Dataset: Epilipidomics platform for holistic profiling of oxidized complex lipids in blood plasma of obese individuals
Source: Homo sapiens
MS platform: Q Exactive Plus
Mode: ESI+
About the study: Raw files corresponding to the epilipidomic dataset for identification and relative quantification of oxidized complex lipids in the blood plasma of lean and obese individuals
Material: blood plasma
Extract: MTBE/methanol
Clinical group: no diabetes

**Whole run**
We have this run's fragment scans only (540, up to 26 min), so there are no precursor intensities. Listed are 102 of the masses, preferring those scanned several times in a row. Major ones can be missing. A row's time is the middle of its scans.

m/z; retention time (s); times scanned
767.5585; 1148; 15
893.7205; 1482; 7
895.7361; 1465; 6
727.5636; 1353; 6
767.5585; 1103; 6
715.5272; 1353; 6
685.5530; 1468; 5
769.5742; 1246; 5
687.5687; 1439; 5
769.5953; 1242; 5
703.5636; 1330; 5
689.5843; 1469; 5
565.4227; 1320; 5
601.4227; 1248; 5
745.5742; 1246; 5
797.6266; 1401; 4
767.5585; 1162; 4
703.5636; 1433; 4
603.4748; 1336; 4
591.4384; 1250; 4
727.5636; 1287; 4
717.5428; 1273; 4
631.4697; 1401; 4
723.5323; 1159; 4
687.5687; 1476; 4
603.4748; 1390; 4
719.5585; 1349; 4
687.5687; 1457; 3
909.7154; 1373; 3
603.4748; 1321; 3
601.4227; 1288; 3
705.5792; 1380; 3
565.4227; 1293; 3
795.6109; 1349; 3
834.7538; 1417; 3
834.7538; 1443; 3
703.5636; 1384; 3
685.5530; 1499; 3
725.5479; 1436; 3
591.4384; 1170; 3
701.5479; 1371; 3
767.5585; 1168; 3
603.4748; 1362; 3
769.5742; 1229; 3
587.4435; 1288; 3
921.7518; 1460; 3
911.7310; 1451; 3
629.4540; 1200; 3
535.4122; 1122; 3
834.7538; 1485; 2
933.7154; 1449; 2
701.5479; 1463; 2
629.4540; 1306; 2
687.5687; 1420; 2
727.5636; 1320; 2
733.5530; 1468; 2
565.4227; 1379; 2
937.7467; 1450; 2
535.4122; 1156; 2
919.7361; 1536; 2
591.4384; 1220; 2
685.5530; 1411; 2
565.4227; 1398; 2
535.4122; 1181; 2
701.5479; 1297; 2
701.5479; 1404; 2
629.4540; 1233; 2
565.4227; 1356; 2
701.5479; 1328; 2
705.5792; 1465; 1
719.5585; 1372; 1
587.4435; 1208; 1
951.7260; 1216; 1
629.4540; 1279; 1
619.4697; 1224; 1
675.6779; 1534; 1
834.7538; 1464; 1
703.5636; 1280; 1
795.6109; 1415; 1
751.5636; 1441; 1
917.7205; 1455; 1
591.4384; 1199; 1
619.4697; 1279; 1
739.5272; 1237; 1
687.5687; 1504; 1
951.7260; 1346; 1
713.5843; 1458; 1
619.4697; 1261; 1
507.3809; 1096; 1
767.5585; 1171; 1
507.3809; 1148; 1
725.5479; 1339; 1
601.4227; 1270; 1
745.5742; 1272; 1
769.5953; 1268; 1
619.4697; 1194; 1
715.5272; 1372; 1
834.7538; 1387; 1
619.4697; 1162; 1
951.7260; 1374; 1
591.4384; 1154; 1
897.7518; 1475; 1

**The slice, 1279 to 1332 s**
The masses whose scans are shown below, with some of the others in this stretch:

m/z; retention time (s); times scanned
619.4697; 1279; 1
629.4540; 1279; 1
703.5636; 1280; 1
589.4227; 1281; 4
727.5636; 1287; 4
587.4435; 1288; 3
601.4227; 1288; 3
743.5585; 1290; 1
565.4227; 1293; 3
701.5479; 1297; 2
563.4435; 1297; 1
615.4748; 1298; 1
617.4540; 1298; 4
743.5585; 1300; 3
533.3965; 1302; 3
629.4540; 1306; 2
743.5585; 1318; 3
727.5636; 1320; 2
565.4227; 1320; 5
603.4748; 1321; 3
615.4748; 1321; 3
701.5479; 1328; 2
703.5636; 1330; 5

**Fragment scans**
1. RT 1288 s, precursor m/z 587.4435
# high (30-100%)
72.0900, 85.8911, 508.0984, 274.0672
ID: Tentative composition C33H64O6P+. A better scan would help confirm this.

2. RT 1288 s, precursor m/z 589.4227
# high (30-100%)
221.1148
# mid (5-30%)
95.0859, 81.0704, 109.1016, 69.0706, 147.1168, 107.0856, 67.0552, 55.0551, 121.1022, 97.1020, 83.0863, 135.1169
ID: Tentative composition C32H62O7P+. A better scan would help confirm this. Much of the strong signal is not assigned to this ion.

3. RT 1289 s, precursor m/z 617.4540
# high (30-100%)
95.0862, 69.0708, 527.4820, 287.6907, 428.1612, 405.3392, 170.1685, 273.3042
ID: Tentatively the lipid PA 31:0 (C34H67O8P, [M+H-H2O]+). Much of the strong signal is not assigned to this ion.

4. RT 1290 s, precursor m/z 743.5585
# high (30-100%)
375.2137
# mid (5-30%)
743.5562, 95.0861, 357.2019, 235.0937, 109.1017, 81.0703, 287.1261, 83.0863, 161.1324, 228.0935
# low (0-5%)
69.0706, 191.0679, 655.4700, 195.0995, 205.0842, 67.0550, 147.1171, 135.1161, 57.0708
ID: Fragments with one fitting formula: 109.1017 C8H13+, 95.0861 C7H11+, 83.0863 C6H11+, 81.0703 C6H9+.

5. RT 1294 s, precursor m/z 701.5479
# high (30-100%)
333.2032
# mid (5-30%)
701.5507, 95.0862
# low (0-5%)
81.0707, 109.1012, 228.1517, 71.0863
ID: Tentative composition C45H74NaO4+.

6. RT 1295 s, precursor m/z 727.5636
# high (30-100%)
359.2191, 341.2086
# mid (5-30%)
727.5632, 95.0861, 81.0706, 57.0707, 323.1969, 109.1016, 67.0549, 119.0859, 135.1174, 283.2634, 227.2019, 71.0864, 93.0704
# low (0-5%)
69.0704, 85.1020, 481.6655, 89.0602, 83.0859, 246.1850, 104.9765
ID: Tentative composition C47H76NaO4+.

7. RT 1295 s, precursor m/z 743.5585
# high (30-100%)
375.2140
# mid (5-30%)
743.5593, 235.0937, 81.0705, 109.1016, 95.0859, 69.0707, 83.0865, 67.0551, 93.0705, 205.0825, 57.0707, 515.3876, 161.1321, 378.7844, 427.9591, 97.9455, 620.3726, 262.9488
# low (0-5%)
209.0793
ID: Fragments with one fitting formula: 109.1016 C8H13+, 95.0859 C7H11+, 93.0705 C7H9+, 81.0705 C6H9+.

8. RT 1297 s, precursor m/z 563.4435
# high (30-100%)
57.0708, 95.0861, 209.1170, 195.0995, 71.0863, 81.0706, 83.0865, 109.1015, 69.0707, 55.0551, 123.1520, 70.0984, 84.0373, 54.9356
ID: Likely formula C36H60O3 ([M+Na]+, ion C36H60NaO3+). Class: Steroids and steroid derivatives. A better scan would help confirm this.
Peak assignments: m/z 55.0551 C4H7+; m/z 57.0708 C4H9+; m/z 69.0707 C5H9+; m/z 71.0863 C5H11+; m/z 81.0706 C6H9+; m/z 83.0865 C6H11+; m/z 95.0861 C7H11+; m/z 109.1015 C8H13+; m/z 195.0995 C9H16NaO3+
Candidates for C36H60O3 [M+Na]+, with the chance of each: CC(=O)CCCCCCC(=O)OC1CCC2(C)C(=CCC3C2CCC2(C)C(C(C)CCCC(C)C)CCC32)C1: 0.12; CC(C)CCCC(C)C1CCC2C3CC=C4CC(OC(=O)CCCCCCCC=O)CCC4(C)C3CCC12C: 0.11; none of these: 0.77

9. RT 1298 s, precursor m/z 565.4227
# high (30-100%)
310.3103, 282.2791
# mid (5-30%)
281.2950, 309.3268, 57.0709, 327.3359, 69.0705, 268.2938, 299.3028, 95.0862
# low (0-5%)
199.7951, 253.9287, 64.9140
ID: Fragments with one fitting formula: 95.0862 C7H11+, 69.0705 C5H9+.

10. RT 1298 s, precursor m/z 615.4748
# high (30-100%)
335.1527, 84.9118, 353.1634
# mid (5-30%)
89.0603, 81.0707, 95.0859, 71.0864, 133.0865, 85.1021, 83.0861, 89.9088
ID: Fragments with one fitting formula: 133.0865 C6H13O3+, 95.0859 C7H11+, 89.0603 C4H9O2+, 83.0861 C6H11+. Commonly read as 89.0603 (polyethylene glycol unit), though other structures fit.

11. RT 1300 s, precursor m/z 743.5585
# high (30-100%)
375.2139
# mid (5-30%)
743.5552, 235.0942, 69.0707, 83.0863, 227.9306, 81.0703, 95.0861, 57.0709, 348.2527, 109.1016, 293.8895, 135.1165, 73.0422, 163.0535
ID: Fragments with one fitting formula: 109.1016 C8H13+, 95.0861 C7H11+, 83.0863 C6H11+, 81.0703 C6H9+.

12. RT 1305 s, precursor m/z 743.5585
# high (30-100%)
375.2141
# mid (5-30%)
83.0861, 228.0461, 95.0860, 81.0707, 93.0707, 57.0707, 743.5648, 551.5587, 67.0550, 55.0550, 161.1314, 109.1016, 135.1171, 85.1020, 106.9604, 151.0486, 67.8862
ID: Fragments with one fitting formula: 135.1171 C10H15+, 109.1016 C8H13+, 95.0860 C7H11+, 93.0707 C7H9+, 83.0861 C6H11+, 81.0707 C6H9+, 67.0550 C5H7+.

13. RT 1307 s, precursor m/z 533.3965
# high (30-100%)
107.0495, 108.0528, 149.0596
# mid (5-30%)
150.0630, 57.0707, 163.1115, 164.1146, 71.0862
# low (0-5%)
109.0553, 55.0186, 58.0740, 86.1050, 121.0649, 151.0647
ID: Fragments with one fitting formula: 107.0495 C7H7O+, 71.0862 C5H11+.

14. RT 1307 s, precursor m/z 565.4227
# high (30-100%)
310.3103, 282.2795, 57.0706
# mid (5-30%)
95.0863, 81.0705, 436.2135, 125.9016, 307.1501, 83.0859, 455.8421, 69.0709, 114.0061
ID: Fragments with one fitting formula: 95.0863 C7H11+, 83.0859 C6H11+, 81.0705 C6H9+.

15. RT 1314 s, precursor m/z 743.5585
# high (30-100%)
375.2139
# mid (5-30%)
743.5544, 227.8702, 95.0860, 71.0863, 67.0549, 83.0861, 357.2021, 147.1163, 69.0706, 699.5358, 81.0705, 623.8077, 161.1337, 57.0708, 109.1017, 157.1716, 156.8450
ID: Fragments with one fitting formula: 109.1017 C8H13+, 95.0860 C7H11+, 83.0861 C6H11+, 81.0705 C6H9+, 71.0863 C5H11+, 69.0706 C5H9+, 67.0549 C5H7+.

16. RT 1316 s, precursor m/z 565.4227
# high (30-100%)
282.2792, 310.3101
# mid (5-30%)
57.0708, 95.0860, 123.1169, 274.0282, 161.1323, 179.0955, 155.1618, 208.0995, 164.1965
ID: Fragments with one fitting formula: 123.1169 C9H15+, 95.0860 C7H11+.

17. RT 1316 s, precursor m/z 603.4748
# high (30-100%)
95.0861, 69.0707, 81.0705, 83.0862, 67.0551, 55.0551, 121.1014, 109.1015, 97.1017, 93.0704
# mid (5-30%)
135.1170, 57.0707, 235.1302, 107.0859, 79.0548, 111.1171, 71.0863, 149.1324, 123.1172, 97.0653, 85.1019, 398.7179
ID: Fragments with one fitting formula: 135.1170 C10H15+, 123.1172 C9H15+, 121.1014 C9H13+, 111.1171 C8H15+, 109.1015 C8H13+, 107.0859 C8H11+, 97.1017 C7H13+, 97.0653 C6H9O+, 95.0861 C7H11+, 93.0704 C7H9+, 85.1019 C6H13+, 83.0862 C6H11+, 81.0705 C6H9+, 79.0548 C6H7+.

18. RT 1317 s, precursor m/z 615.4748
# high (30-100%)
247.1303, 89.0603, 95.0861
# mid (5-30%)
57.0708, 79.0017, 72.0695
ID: Fragments with one fitting formula: 95.0861 C7H11+, 89.0603 C4H9O2+. Commonly read as 89.0603 (polyethylene glycol unit), though other structures fit.

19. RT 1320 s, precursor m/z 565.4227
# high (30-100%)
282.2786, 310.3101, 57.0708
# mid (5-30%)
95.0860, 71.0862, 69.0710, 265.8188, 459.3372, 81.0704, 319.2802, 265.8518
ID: Fragments with one fitting formula: 95.0860 C7H11+, 81.0704 C6H9+, 71.0862 C5H11+.

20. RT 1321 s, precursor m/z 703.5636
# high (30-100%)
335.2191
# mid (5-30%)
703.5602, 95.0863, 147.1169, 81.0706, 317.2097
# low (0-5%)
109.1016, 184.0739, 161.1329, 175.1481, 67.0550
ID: Tentative composition C45H76NaO4+.

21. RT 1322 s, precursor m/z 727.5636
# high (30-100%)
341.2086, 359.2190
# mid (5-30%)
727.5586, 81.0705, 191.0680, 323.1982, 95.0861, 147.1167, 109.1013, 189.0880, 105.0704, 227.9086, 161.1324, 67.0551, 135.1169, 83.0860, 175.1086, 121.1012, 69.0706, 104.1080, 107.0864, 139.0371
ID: Tentative composition C47H76NaO4+.

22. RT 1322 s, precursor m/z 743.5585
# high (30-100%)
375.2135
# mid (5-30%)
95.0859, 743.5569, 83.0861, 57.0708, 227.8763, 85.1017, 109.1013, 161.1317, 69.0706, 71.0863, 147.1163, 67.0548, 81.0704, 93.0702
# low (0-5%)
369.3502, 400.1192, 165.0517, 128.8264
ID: Fragments with one fitting formula: 109.1013 C8H13+, 95.0859 C7H11+, 93.0702 C7H9+, 85.1017 C6H13+, 83.0861 C6H11+, 81.0704 C6H9+, 71.0863 C5H11+, 69.0706 C5H9+, 67.0548 C5H7+.

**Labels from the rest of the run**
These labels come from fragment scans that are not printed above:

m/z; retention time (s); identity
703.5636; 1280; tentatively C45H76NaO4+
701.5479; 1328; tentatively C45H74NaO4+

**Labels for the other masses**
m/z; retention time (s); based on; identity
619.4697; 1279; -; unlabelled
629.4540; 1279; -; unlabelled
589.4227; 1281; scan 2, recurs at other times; tentatively C32H62O7P+ (the spectrum may be mixed) (perhaps background, or a peak's tail)
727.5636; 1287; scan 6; tentatively C47H76NaO4+
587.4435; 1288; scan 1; tentatively C33H64O6P+
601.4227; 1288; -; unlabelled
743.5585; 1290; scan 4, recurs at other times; unlabelled (perhaps background, or a peak's tail)
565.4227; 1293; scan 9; unlabelled
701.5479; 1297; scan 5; tentatively C45H74NaO4+
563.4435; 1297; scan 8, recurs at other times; probably C36H60O3 [M+Na]+ (perhaps background, or a peak's tail)
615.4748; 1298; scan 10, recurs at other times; unlabelled (perhaps background, or a peak's tail)
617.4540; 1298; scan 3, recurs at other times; tentatively PA 31:0, C34H67O8P [M+H-H2O]+ (the spectrum may be mixed) (perhaps background, or a peak's tail)
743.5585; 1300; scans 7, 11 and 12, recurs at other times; unlabelled (perhaps background, or a peak's tail)
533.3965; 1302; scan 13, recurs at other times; unlabelled (perhaps background, or a peak's tail)
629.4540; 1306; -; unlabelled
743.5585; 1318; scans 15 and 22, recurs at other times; unlabelled (perhaps background, or a peak's tail)
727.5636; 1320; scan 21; tentatively C47H76NaO4+
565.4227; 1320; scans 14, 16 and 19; unlabelled
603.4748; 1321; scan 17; unlabelled
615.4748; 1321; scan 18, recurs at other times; unlabelled (perhaps background, or a peak's tail)
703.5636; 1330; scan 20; tentatively C45H76NaO4+